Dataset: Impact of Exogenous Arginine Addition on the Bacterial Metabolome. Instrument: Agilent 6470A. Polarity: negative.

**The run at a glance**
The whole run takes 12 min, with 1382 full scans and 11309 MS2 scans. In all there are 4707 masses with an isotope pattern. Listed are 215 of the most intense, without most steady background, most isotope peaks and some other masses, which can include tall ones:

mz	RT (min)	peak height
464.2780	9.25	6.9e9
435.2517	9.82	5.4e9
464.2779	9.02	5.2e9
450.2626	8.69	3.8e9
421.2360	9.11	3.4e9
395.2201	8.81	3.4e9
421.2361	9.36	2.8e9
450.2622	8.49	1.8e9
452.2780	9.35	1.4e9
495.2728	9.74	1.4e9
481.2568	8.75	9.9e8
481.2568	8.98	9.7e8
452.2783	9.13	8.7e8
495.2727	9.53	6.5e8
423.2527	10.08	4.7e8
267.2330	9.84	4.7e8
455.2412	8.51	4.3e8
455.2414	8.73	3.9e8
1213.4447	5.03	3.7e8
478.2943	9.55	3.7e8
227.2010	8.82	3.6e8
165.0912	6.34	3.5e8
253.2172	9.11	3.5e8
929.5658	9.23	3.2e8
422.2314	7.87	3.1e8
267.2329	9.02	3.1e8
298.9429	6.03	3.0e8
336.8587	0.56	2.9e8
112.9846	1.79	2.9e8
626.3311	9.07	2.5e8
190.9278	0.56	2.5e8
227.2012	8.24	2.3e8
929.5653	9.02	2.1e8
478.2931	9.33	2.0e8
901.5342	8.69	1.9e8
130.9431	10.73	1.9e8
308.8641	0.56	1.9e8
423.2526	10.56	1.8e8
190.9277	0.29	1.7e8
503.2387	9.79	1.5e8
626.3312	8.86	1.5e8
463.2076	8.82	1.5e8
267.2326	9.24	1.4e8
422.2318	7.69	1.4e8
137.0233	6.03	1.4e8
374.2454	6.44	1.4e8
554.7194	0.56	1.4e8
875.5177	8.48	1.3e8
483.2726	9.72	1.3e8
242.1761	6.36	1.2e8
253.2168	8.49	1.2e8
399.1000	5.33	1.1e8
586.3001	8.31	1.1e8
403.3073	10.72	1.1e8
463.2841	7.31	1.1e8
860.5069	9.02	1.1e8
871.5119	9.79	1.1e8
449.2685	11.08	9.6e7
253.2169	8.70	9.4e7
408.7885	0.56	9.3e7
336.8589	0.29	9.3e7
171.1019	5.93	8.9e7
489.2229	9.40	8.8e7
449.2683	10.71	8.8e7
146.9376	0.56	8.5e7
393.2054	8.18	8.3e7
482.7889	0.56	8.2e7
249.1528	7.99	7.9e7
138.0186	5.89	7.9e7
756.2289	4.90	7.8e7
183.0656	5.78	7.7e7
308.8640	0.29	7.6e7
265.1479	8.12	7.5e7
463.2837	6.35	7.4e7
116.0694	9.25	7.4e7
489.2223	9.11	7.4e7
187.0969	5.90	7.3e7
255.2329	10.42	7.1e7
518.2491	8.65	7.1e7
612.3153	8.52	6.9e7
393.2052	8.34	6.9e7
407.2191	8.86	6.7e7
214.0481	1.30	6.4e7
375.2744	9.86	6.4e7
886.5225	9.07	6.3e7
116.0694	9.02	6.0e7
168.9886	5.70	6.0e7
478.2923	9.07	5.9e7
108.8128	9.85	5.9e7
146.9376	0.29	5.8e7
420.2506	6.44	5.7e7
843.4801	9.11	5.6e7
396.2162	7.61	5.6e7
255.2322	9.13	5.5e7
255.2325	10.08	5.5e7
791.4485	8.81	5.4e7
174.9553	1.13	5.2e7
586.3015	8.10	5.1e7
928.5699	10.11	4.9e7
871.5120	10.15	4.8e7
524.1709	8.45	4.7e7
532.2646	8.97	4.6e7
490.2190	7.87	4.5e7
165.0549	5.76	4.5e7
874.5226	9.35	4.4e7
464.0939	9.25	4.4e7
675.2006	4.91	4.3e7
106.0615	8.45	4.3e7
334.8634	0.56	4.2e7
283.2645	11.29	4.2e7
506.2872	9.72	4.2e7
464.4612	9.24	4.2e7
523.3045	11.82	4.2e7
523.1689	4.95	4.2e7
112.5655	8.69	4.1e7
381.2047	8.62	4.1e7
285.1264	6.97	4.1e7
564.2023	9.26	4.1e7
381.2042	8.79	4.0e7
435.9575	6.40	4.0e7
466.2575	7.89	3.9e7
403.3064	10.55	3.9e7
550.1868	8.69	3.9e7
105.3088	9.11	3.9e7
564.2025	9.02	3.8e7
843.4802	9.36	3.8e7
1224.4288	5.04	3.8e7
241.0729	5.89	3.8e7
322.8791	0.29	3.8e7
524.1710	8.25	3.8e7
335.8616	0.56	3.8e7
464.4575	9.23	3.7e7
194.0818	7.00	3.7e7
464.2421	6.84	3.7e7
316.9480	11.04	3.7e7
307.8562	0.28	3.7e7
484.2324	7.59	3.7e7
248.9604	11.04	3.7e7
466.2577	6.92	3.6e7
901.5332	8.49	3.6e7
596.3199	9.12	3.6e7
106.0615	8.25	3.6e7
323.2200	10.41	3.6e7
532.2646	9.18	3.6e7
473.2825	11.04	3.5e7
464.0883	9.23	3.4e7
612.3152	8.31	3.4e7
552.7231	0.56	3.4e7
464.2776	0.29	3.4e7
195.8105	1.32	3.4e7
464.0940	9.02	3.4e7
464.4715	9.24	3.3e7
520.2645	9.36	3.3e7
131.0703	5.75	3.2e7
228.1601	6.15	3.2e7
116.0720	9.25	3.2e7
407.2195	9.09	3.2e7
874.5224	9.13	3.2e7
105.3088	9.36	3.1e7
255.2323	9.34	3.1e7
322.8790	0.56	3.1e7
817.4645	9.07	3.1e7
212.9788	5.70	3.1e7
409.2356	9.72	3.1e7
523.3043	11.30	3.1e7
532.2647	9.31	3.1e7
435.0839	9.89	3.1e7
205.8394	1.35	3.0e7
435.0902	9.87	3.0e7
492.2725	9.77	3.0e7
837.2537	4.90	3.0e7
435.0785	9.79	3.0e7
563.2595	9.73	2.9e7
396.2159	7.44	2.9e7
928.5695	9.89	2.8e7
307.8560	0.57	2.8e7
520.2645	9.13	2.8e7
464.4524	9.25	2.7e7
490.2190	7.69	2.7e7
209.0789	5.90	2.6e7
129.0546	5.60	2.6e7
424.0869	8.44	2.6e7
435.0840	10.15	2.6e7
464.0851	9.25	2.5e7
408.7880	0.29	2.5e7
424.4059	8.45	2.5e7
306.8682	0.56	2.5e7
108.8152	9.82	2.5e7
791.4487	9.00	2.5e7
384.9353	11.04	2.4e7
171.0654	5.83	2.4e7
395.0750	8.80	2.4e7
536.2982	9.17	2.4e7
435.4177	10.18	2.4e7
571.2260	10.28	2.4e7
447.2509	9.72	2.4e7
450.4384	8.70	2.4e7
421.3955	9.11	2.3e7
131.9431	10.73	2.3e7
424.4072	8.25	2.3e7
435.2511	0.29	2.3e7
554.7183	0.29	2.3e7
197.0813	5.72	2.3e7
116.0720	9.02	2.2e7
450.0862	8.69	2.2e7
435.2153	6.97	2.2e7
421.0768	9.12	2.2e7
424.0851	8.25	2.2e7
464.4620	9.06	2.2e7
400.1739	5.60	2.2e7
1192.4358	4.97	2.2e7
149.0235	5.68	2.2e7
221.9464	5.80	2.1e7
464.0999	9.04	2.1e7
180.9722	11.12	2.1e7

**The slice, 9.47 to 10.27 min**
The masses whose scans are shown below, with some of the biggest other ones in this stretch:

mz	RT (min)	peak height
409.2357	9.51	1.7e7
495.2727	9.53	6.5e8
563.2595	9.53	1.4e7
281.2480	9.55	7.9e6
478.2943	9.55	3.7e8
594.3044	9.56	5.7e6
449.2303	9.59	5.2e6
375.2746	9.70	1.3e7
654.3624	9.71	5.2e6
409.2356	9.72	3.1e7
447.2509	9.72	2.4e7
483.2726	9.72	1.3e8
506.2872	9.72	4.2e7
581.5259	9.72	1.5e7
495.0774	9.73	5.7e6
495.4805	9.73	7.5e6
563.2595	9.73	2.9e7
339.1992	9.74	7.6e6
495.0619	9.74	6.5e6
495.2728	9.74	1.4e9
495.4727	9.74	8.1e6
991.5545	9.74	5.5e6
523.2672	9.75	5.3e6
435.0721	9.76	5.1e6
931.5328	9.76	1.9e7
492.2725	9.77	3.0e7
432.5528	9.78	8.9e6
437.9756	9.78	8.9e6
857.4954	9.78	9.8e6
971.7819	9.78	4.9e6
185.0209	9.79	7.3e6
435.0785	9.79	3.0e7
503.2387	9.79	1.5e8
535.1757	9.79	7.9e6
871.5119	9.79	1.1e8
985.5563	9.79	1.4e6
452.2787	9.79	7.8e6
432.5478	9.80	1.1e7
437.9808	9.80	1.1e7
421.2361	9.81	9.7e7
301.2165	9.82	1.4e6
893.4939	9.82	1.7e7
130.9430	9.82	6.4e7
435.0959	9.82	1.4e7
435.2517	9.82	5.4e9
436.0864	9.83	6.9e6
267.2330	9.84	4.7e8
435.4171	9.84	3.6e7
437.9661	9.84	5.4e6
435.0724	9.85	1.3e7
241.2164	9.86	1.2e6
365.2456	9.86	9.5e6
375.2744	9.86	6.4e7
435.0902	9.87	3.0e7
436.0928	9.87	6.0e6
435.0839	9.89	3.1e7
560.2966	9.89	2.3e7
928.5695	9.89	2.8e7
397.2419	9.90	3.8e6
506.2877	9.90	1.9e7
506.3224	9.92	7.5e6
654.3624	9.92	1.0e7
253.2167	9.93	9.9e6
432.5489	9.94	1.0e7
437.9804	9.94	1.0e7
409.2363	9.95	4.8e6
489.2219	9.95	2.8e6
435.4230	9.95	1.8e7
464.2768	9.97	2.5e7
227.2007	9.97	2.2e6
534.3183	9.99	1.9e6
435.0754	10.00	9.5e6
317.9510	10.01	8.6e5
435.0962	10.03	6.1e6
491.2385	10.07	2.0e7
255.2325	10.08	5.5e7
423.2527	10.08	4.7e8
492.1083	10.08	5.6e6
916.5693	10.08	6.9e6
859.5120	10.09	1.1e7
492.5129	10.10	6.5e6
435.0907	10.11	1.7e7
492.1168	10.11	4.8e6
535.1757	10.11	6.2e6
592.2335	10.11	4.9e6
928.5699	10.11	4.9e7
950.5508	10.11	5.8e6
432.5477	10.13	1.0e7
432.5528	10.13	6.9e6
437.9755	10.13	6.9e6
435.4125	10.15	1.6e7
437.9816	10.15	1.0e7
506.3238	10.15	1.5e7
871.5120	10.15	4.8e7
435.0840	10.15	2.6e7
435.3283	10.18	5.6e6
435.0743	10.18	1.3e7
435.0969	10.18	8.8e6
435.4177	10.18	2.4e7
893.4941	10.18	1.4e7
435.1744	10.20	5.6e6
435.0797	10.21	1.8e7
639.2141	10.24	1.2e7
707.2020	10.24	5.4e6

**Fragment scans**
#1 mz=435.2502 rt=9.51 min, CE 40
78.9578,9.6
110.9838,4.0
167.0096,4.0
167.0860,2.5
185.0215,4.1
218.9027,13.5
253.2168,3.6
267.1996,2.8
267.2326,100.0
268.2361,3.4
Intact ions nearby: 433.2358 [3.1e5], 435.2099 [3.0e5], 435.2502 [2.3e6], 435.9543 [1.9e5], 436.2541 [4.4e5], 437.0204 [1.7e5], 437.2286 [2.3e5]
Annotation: [M-H]- of LPA 18:1, C21H41O7P.
Peaks:
m/z 267.2326 C17H31O2-
m/z 185.0215 C4H10O6P-
m/z 110.9838 CH4O4P-
m/z 78.9578 O3P-

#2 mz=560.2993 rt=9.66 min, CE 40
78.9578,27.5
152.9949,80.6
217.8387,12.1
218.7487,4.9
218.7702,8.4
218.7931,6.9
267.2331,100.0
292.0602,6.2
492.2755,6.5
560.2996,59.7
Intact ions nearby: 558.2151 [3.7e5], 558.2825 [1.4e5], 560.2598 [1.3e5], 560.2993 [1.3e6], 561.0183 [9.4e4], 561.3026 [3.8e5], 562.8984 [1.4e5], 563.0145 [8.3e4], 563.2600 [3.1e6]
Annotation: C27H47NO9P-; most likely C27H48NO9P as [M-H]-. No structure assigned.
Peaks:
m/z 560.2996 C27H47NO9P- precursor
m/z 267.2331 C17H31O2-
m/z 152.9949 C3H6O5P-
m/z 78.9578 O3P-

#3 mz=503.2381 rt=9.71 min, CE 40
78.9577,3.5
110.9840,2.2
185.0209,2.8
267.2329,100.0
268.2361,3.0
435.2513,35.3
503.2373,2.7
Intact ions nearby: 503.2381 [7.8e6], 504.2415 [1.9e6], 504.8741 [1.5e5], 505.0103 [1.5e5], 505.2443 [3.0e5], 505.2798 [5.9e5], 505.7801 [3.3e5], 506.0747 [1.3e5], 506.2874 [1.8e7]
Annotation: This mass peaks at the same time as that of scan 1, and the two masses fit one molecule, C21H41O7P, as [M-H]- there and [M-H+HCOONa]- here. Likely the lipid LPA 18:1 (C21H41O7P, [M-H+HCOONa]-). This ion alone may not settle the call.
Peaks:
m/z 503.2373 C22H41NaO9P- precursor
m/z 435.2513 C21H40O7P- loss of CHNaO2
m/z 267.2329 C17H31O2-

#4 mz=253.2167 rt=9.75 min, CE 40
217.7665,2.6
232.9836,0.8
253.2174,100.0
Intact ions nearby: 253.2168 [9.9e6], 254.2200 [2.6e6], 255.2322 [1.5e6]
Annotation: Best ion formula, uncertain: C16H29O2-. Possibly formed in the source.

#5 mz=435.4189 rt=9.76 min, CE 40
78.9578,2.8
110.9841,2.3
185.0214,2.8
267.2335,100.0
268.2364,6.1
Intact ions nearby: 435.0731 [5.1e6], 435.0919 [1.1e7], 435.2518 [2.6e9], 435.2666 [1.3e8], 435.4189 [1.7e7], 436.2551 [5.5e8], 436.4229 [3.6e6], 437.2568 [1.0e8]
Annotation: Tentative formulas, best first: C29H55O2-, score 0.72. If right, neutral C29H56O2, [M-H]-. The spectrum may be mixed.

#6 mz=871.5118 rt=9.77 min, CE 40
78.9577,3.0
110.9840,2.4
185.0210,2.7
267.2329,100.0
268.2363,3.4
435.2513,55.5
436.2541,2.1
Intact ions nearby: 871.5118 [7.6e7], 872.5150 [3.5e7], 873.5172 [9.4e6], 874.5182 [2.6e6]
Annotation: This mass peaks at the same time as that of scan 1, and together they fit one molecule, C21H41O7P, as [M-H]- there and [2M-H]- here. The ion is then C42H81O14P2-.
Peaks:
m/z 267.2329 C17H31O2-

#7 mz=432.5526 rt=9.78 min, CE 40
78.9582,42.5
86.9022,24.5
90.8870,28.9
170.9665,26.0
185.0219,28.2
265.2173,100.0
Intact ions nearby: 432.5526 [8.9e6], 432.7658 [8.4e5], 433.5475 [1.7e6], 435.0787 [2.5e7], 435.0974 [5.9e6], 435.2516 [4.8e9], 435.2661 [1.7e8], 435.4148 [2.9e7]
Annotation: Reads as inorganic or metal-containing ion. This scan alone may not settle the call.

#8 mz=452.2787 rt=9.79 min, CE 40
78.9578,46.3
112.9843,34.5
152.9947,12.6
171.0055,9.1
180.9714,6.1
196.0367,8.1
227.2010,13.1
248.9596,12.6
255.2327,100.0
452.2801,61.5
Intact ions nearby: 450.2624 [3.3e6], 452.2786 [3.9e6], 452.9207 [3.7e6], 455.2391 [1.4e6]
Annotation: lysophosphatidylethanolamine; LPE 16:0; C21H44NO7P; [M-H]-.
Peaks:
m/z 452.2801 C21H43NO7P- precursor
m/z 255.2327 C16H31O2-
m/z 227.2010 C14H27O2-
m/z 196.0367 C5H11NO5P-
m/z 171.0055 C3H8O6P-
m/z 152.9947 C3H6O5P-
m/z 78.9578 O3P-

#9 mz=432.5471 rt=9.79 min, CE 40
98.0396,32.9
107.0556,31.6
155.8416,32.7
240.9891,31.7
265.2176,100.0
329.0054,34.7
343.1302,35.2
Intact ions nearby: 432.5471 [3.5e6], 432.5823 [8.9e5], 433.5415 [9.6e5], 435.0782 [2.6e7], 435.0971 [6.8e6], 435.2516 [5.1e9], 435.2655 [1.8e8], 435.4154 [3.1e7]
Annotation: Reads as inorganic or metal-containing ion. This scan alone may not settle the call.

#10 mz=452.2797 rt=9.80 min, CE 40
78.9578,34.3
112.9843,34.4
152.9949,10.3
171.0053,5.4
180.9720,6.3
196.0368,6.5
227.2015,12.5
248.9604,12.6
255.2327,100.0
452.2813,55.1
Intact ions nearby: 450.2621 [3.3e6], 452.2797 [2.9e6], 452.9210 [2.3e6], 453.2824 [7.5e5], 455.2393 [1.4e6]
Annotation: [M-H]- of LPE 16:0, C21H44NO7P (rule-based lipid annotation).
Peaks:
m/z 452.2813 C21H43NO7P- precursor
m/z 255.2327 C16H31O2-
m/z 227.2015 C14H27O2-
m/z 196.0368 C5H11NO5P-
m/z 171.0053 C3H8O6P-
m/z 152.9949 C3H6O5P-
m/z 78.9578 O3P-

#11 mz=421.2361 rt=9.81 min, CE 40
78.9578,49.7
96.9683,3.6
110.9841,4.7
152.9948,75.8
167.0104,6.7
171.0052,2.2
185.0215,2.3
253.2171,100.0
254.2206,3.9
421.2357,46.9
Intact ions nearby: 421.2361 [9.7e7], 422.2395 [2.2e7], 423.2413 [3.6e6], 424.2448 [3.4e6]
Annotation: C20H38O7P-; most likely C20H39O7P as [M-H]-. No structure assigned. Class: Glycerophospholipids.
Peaks:
m/z 421.2357 C20H38O7P- precursor
m/z 253.2171 C16H29O2-
m/z 167.0104 C4H8O5P-
m/z 152.9948 C3H6O5P-
m/z 110.9841 CH4O4P-
m/z 78.9578 O3P-
Ranked candidates for C20H39O7P [M-H]-:
CCCCCCC=CCCCCCCCC(=O)OCC(O)COP(=O)(O)OC (in silico) 0.17
CCCCCCC=CCCCCCCCC(=O)OC(CO)COP(=O)(O)OC (in silico) 0.04
none of these 0.79

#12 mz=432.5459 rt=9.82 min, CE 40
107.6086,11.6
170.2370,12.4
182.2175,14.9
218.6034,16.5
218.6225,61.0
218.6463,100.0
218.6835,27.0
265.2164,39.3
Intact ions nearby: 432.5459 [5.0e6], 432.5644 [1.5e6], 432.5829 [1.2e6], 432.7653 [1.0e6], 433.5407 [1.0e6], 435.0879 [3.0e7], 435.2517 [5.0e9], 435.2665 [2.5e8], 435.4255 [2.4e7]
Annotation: Reads as inorganic or metal-containing ion. This scan alone may not settle the call.

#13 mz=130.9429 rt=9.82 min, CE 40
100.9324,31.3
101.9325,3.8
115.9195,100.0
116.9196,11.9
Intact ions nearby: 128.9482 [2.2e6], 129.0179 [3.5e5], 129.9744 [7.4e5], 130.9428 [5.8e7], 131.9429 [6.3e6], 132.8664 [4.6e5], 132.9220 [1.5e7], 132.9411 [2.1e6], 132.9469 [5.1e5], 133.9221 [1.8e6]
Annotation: Reads as inorganic or metal-containing ion.

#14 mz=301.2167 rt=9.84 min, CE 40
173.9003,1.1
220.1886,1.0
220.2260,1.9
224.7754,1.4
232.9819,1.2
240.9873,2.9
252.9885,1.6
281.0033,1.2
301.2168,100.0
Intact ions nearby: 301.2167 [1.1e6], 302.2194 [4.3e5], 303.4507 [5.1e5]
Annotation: Best ion formula, uncertain: C20H29O2-.

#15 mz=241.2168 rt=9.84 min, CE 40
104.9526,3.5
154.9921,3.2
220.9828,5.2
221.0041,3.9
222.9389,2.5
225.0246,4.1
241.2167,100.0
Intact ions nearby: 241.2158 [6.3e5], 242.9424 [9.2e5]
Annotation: Best ion formula, uncertain: C15H29O2-. This scan alone may not settle the call.

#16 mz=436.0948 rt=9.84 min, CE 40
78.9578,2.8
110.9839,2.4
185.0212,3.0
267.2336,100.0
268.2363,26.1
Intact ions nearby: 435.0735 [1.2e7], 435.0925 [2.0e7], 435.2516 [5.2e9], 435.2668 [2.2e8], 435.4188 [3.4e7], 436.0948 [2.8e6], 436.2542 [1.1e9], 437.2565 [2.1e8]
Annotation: Reads as multiply charged ion. This ion alone may not settle the call. The spectrum may be mixed.

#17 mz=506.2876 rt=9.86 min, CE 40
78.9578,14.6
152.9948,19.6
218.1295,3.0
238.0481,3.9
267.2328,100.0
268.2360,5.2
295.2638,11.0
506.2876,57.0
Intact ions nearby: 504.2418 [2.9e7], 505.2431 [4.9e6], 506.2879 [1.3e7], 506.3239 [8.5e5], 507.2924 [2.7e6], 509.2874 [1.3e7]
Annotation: C24H45NO8P-; most likely C24H46NO8P as [M-H]-. No structure assigned.
Peaks:
m/z 506.2876 C24H45NO8P- precursor
m/z 295.2638 C19H35O2-
m/z 267.2328 C17H31O2-
m/z 152.9948 C3H6O5P-
m/z 78.9578 O3P-
Ranked candidates for C24H46NO8P [M-H]-:
CCCCCCCC=CCCCCCCCC(=O)OCC(O)COP(=O)(O)OCCNC(C)=O 0.17
CCCCCCC1CC1CCCCCCCC(=O)OCC(COP(=O)(O)OCCNC)OC=O (in silico) 0.04
CCCCCCCC=CCCCCCCCC(=O)NCCOP(=O)(O)OCC(O)COC(C)=O 0.03
none of these 0.76

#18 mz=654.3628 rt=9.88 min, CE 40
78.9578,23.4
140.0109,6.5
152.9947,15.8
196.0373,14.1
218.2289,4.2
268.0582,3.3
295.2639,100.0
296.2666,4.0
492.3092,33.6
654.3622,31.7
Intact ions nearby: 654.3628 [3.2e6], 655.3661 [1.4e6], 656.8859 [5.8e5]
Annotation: Losses from the precursor: C6H10O5 to 492.3092. Tentative formulas, best first: C30H57NO12P-, score 0.72. If right, neutral C30H58NO12P, [M-H]-. Assuming C30H57NO12P-: fragment formulas: 492.3092 C24H47NO7P-, 295.2639 C19H35O2-, 196.0373 C5H11NO5P-, 152.9947 C3H6O5P-, 140.0109 C2H7NO4P-, 78.9578 O3P-.

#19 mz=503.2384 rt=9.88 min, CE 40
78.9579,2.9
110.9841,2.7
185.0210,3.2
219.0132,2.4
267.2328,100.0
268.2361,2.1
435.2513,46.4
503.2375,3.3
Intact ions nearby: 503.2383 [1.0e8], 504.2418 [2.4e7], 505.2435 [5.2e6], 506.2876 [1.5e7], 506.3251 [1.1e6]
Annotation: This mass peaks at the same time as that of scan 1, and the two masses fit one molecule, C21H41O7P, as [M-H]- there and [M-H+HCOONa]- here. Likely the lipid LPA 18:1 (C21H41O7P, [M-H+HCOONa]-). This ion alone may not settle the call.
Peaks:
m/z 503.2375 C22H41NaO9P- precursor
m/z 435.2513 C21H40O7P- loss of CHNaO2
m/z 267.2328 C17H31O2-

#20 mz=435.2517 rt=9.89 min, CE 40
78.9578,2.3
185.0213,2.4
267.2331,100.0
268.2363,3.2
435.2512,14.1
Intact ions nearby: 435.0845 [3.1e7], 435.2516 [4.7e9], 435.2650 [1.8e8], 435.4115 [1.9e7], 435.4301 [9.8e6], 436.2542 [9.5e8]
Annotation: [M-H]- of LPA 18:1, C21H41O7P.
Peaks:
m/z 435.2512 C21H40O7P- precursor
m/z 267.2331 C17H31O2-

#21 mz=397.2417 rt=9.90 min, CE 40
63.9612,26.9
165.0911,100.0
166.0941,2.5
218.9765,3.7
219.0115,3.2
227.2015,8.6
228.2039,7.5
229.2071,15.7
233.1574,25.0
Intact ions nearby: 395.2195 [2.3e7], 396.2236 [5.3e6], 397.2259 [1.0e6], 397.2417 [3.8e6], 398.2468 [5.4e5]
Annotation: C22H37O4S-; most likely C22H38O4S as [M-H]-. No structure assigned.
Peaks:
m/z 233.1574 C12H25O2S-
m/z 227.2015 C14H27O2-
m/z 165.0911 C10H13O2-

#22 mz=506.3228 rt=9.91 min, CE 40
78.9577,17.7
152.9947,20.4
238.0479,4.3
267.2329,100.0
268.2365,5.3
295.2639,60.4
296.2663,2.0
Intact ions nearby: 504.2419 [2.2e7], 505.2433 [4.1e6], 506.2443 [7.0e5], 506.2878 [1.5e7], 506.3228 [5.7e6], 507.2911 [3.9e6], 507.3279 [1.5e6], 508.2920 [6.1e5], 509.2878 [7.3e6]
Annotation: Best ion formula, uncertain: C25H49NO7P-. The spectrum may be mixed.
Peaks:
m/z 295.2639 C19H35O2-
m/z 267.2329 C17H31O2-
m/z 238.0479 C7H13NO6P-
m/z 152.9947 C3H6O5P-
m/z 78.9577 O3P-

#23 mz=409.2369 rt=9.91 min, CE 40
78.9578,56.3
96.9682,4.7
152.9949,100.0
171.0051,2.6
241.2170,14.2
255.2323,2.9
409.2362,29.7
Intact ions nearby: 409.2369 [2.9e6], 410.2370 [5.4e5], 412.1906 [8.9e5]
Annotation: Likely the lipid LPA 16:0 (C19H39O7P, [M-H]-).
Peaks:
m/z 409.2362 C19H38O7P- precursor
m/z 241.2170 C15H29O2-
m/z 152.9949 C3H6O5P-
m/z 96.9682 H2O4P-
m/z 78.9578 O3P-

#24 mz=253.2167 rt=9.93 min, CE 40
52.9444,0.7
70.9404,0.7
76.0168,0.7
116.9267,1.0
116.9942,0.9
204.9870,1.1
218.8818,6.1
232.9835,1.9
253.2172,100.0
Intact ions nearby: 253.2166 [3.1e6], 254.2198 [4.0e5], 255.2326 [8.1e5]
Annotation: Best ion formula, uncertain: C16H29O2-. Possibly formed in the source.

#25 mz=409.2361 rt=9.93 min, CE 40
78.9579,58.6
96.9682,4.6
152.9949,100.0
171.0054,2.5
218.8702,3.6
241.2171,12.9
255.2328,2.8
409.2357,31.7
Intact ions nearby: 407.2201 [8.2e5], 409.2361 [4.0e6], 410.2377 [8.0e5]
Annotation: Likely the lipid LPA 16:0 (C19H39O7P, [M-H]-).
Peaks:
m/z 409.2357 C19H38O7P- precursor
m/z 241.2171 C15H29O2-
m/z 152.9949 C3H6O5P-
m/z 96.9682 H2O4P-
m/z 78.9579 O3P-

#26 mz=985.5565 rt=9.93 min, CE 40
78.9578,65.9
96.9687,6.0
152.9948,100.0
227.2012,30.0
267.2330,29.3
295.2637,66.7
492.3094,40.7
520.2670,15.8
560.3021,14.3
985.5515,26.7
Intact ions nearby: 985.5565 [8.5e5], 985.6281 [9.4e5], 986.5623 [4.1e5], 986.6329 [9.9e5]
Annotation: C46H87N2O16P2-; most likely C23H44NO8P as [2M-H]-. No structure assigned. This ion alone may not settle the call. The spectrum may be mixed.
Peaks:
m/z 985.5515 C46H87N2O16P2- precursor
m/z 295.2637 C19H35O2-
m/z 267.2330 C17H31O2-
m/z 227.2012 C14H27O2-
m/z 96.9687 H2O4P-
m/z 78.9578 O3P-

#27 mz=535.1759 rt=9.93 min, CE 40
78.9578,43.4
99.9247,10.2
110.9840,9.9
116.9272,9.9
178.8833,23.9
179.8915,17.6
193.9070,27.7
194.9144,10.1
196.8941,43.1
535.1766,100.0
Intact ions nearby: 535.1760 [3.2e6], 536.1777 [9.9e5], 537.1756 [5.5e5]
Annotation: Unassigned.

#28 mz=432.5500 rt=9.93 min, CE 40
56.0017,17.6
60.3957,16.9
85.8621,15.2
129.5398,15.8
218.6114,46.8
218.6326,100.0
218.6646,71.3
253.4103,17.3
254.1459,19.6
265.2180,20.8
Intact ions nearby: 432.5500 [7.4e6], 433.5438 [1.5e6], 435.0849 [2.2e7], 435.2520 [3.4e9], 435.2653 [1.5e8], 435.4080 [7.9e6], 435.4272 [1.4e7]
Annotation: Reads as inorganic or metal-containing ion. This scan alone may not settle the call.

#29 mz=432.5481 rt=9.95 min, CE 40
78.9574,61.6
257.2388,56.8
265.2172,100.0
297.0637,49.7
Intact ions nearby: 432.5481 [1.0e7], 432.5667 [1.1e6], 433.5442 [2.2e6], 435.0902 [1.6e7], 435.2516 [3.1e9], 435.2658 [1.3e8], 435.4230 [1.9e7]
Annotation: Reads as inorganic or metal-containing ion. This scan alone may not settle the call.

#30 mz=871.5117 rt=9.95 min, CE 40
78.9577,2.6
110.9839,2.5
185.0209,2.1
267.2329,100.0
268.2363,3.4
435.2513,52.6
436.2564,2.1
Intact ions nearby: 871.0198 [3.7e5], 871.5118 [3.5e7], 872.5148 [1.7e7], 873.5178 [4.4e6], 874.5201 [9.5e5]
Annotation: This mass peaks at the same time as that of scan 1, and the two masses fit one molecule, C21H41O7P, as [M-H]- there and [2M-H]- here. So this ion is probably C42H81O14P2-.
Peaks:
m/z 267.2329 C17H31O2-

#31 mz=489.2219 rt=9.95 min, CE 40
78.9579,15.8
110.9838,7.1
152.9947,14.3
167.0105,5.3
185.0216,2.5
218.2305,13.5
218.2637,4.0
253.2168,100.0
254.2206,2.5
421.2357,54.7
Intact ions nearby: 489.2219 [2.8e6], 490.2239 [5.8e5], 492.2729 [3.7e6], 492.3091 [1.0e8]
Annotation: C21H39NaO9P-; most likely C20H39O7P as [M-H+HCOONa]-. No structure assigned. Class: Glycerophospholipids. This ion alone may not settle the call.
Peaks:
m/z 421.2357 C20H38O7P- loss of CHNaO2
m/z 253.2168 C16H29O2-
m/z 78.9579 O3P-

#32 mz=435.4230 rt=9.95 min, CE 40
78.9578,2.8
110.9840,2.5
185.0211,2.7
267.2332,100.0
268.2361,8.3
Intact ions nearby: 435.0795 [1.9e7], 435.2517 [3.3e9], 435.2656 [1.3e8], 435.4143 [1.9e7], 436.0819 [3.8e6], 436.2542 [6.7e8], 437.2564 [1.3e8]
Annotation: Tentative formulas, best first: C29H55O2-, score 0.45.

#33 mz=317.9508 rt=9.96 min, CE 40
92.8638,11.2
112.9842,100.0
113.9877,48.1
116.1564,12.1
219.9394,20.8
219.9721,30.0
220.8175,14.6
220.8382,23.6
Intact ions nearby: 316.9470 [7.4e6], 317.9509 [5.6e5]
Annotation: Reads as inorganic or metal-containing ion.

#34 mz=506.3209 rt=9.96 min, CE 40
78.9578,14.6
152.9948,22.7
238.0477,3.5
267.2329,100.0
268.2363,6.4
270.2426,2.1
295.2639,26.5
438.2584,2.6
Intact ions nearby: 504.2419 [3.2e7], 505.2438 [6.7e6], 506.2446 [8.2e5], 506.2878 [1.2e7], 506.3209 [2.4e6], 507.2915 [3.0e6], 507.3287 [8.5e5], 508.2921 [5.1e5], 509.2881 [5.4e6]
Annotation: Best ion formula, uncertain: C25H49NO7P-. The spectrum may be mixed.
Peaks:
m/z 295.2639 C19H35O2-
m/z 267.2329 C17H31O2-
m/z 152.9948 C3H6O5P-
m/z 78.9578 O3P-

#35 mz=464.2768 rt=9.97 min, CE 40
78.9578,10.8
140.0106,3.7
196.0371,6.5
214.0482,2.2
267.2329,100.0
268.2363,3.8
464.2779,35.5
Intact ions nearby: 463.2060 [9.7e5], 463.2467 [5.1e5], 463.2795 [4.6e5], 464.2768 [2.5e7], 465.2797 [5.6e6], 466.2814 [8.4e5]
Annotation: LPE 17:1, C22H44NO7P, [M-H]-; lysophosphatidylethanolamine by its class-specific fragments.
Peaks:
m/z 464.2779 C22H43NO7P- precursor
m/z 267.2329 C17H31O2-
m/z 196.0371 C5H11NO5P-
m/z 78.9578 O3P-

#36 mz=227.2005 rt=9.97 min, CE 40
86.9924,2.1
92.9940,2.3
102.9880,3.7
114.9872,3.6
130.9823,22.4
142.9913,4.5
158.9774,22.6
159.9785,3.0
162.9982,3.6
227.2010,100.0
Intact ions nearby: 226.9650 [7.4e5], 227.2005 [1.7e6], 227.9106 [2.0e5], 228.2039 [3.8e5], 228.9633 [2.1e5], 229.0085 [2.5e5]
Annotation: Best ion formula, uncertain: C14H27O2-. Possibly formed in the source.

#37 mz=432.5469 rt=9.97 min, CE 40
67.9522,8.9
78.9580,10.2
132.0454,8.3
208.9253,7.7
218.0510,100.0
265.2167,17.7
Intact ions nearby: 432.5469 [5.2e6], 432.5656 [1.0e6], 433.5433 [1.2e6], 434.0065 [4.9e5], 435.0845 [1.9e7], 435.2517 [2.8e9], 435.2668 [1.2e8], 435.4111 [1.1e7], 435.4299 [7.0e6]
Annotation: Reads as inorganic or metal-containing ion. This scan alone may not settle the call.

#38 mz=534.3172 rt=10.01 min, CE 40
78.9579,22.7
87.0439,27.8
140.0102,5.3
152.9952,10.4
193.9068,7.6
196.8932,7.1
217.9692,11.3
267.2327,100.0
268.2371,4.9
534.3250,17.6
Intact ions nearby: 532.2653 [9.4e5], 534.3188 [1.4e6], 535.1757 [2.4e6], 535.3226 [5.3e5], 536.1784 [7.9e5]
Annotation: C26H49NO8P-; most likely C26H50NO8P as [M-H]-. No structure assigned.
Peaks:
m/z 267.2327 C17H31O2-
m/z 152.9952 C3H6O5P-
m/z 140.0102 C2H7NO4P-
m/z 87.0439 C4H7O2-
m/z 78.9579 O3P-

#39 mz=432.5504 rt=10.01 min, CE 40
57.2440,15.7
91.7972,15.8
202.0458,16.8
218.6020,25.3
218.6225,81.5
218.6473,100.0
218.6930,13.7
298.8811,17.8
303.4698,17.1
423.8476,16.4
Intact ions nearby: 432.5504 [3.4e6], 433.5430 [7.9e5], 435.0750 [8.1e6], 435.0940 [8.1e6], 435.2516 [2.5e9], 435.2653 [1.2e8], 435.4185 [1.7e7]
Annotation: Reads as inorganic or metal-containing ion. This scan alone may not settle the call.

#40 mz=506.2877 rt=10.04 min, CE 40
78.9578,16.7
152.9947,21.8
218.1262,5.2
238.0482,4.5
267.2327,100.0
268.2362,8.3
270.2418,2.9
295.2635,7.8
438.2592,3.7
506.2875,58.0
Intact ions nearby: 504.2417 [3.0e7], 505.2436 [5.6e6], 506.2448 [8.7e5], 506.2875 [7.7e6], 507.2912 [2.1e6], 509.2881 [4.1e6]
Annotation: C24H45NO8P-; most likely C24H46NO8P as [M-H]-. No structure assigned. Class: Glycerophospholipids.
Peaks:
m/z 506.2875 C24H45NO8P- precursor
m/z 295.2635 C19H35O2-
m/z 267.2327 C17H31O2-
m/z 152.9947 C3H6O5P-
m/z 78.9578 O3P-
Ranked candidates for C24H46NO8P [M-H]-:
CCCCCCCC=CCCCCCCCC(=O)OCC(O)COP(=O)(O)OCCNC(C)=O 0.17
CCCCCCC1CC1CCCCCCCC(=O)OCC(COP(=O)(O)OCCNC)OC=O (in silico) 0.04
CCCCCCCC=CCCCCCCCC(=O)NCCOP(=O)(O)OCC(O)COC(C)=O 0.03
none of these 0.76

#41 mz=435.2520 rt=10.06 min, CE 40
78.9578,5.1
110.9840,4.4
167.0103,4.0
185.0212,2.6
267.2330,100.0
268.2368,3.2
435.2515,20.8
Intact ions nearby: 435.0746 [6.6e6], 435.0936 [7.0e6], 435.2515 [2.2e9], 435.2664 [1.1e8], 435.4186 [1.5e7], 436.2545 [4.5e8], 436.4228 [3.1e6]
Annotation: [M-H]- of LPA 18:1, C21H41O7P.
Peaks:
m/z 435.2515 C21H40O7P- precursor
m/z 267.2330 C17H31O2-
m/z 167.0103 C4H8O5P-
m/z 110.9840 CH4O4P-
m/z 78.9578 O3P-

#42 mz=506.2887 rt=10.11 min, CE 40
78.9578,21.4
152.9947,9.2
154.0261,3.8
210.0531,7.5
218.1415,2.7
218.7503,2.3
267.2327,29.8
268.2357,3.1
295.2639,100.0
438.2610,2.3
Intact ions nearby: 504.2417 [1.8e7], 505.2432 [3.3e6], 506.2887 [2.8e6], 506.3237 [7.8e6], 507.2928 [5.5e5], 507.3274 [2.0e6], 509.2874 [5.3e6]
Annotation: C24H45NO8P-; most likely C24H46NO8P as [M-H]-. No structure assigned. Class: Glycerophospholipids.
Peaks:
m/z 295.2639 C19H35O2-
m/z 267.2327 C17H31O2-
m/z 210.0531 C6H13NO5P-
m/z 152.9947 C3H6O5P-
m/z 78.9578 O3P-
Ranked candidates for C24H46NO8P [M-H]-:
CCCCCCCC=CCCCCCCCC(=O)OCC(O)COP(=O)(O)OCCNC(C)=O 0.17
CCCCCCC1CC1CCCCCCCC(=O)OCC(COP(=O)(O)OCCNC)OC=O (in silico) 0.04
CCCCCCCC=CCCCCCCCC(=O)NCCOP(=O)(O)OCC(O)COC(C)=O 0.03
none of these 0.76

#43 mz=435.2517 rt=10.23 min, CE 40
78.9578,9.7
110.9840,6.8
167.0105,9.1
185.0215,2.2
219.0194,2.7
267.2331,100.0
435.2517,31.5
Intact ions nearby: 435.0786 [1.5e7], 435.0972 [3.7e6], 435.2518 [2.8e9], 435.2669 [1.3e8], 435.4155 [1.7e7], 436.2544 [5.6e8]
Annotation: [M-H]- of LPA 18:1, C21H41O7P.
Peaks:
m/z 435.2517 C21H40O7P- precursor
m/z 267.2331 C17H31O2-
m/z 167.0105 C4H8O5P-
m/z 110.9840 CH4O4P-
m/z 78.9578 O3P-

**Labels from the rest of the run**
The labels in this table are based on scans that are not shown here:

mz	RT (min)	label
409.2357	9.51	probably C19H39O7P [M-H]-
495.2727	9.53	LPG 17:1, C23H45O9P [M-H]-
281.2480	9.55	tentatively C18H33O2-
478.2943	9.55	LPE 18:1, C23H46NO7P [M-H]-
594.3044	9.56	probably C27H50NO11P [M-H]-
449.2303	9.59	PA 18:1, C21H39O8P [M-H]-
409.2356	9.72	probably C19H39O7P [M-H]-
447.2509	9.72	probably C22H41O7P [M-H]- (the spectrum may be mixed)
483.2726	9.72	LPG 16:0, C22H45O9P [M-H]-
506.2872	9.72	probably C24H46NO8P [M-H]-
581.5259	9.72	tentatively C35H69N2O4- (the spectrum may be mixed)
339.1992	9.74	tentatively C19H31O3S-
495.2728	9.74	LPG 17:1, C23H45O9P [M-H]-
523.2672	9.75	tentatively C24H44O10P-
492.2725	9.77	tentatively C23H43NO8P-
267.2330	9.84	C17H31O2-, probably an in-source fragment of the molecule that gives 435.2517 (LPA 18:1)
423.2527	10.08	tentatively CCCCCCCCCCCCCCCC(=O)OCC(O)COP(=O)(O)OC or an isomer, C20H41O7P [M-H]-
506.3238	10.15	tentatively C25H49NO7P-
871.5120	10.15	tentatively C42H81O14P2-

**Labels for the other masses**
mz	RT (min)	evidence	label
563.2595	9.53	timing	probably [M-H+HCOONa]- of the molecule that gives 495.2727 (LPG 17:1)
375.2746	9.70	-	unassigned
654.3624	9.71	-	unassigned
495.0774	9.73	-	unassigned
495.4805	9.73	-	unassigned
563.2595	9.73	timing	probably [M-H+HCOONa]- of the molecule that gives 495.2728 (LPG 17:1)
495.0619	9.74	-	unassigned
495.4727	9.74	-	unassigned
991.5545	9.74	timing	probably [2M-H]- of the molecule that gives 495.2728 (LPG 17:1)
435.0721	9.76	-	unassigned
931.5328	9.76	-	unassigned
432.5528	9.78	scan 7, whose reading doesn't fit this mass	unassigned
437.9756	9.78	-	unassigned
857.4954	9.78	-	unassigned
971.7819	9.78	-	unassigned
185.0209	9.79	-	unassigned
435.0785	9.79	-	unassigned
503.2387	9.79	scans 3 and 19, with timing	probably [M-H+HCOONa]- of the molecule that gives 435.2517 (LPA 18:1)
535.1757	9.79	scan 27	unassigned
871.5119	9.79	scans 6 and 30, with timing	probably [2M-H]- of the molecule that gives 435.2517 (LPA 18:1)
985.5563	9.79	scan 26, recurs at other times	probably C23H44NO8P [2M-H]- (the spectrum may be mixed) (perhaps background, or a peak's tail)
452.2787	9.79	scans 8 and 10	LPE 16:0, C21H44NO7P [M-H]-
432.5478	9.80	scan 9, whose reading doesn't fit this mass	unassigned
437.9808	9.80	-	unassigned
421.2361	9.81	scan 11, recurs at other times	probably C20H39O7P [M-H]- (perhaps background, or a peak's tail)
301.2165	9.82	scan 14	tentatively C20H29O2-
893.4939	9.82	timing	probably [2M+Na-2H]- of the molecule that gives 435.2517 (LPA 18:1)
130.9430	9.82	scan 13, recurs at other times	probably an inorganic or metal-containing ion (perhaps background, or a peak's tail)
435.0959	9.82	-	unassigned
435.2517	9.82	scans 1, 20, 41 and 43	LPA 18:1, C21H41O7P [M-H]-
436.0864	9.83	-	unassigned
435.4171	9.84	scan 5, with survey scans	probably an isotope peak of 435.0839
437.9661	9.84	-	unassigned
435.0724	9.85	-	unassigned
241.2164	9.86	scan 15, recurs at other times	tentatively C15H29O2- (perhaps background, or a peak's tail)
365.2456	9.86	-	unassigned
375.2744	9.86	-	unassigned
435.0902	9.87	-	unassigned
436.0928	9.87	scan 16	probably a multiply charged ion
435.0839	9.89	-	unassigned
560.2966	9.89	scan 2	probably C27H48NO9P [M-H]-
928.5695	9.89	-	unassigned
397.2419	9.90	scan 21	probably C22H38O4S [M-H]-
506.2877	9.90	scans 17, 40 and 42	probably C24H46NO8P [M-H]-
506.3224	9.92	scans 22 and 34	tentatively C25H49NO7P- (the spectrum may be mixed)
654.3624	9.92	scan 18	unassigned
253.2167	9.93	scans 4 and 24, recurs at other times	tentatively C16H29O2- (perhaps background, or a peak's tail)
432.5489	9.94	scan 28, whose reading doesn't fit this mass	unassigned
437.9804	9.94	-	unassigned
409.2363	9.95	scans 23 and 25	likely LPA 16:0, C19H39O7P [M-H]-
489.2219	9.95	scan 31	probably C20H39O7P [M-H+HCOONa]-
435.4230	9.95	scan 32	unassigned
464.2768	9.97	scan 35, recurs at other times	LPE 17:1, C22H44NO7P [M-H]- (perhaps background, or a peak's tail)
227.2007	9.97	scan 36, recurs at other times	tentatively C14H27O2- (perhaps background, or a peak's tail)
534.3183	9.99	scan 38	probably C26H50NO8P [M-H]-
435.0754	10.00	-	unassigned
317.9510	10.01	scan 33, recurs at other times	probably an inorganic or metal-containing ion (perhaps background, or a peak's tail)
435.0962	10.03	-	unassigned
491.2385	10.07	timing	probably [M-H+HCOONa]- of the molecule that gives 423.2527 (tentatively CCCCCCCCCCCCCCCC(=O)OCC(O)COP(=O)(O)OC or an isomer)
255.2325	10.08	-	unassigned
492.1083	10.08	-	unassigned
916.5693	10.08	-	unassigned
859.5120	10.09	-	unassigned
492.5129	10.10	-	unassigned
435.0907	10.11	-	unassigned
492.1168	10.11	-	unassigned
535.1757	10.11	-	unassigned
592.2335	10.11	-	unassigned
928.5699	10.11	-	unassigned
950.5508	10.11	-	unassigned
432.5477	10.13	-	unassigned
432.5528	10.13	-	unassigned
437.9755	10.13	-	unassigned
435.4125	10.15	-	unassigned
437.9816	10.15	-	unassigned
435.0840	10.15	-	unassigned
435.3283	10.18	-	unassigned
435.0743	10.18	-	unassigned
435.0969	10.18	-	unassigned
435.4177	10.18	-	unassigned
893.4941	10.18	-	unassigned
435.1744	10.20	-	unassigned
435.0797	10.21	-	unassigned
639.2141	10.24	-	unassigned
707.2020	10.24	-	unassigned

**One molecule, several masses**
- At 9.53 min, 2 masses probably come from one molecule, LPG 17:1 (C23H45O9P): 495.2727 [M-H]- and 563.2595 [M-H+HCOONa]-.
- At 9.74 min, 3 masses probably come from one molecule, LPG 17:1 (C23H45O9P): 495.2728 [M-H]-, 563.2595 [M-H+HCOONa]- and 991.5545 [2M-H]-.
- At 9.82 min, 5 masses probably come from one molecule, LPA 18:1 (C21H41O7P): 435.2517 [M-H]-, 503.2387 [M-H+HCOONa]-, 871.5119 [2M-H]-, 893.4939 [2M+Na-2H]- and 267.2330 fragment.
- At 10.08 min, 2 masses probably come from one molecule, tentatively CCCCCCCCCCCCCCCC(=O)OCC(O)COP(=O)(O)OC or an isomer (C20H41O7P): 423.2527 [M-H]- and 491.2385 [M-H+HCOONa]-.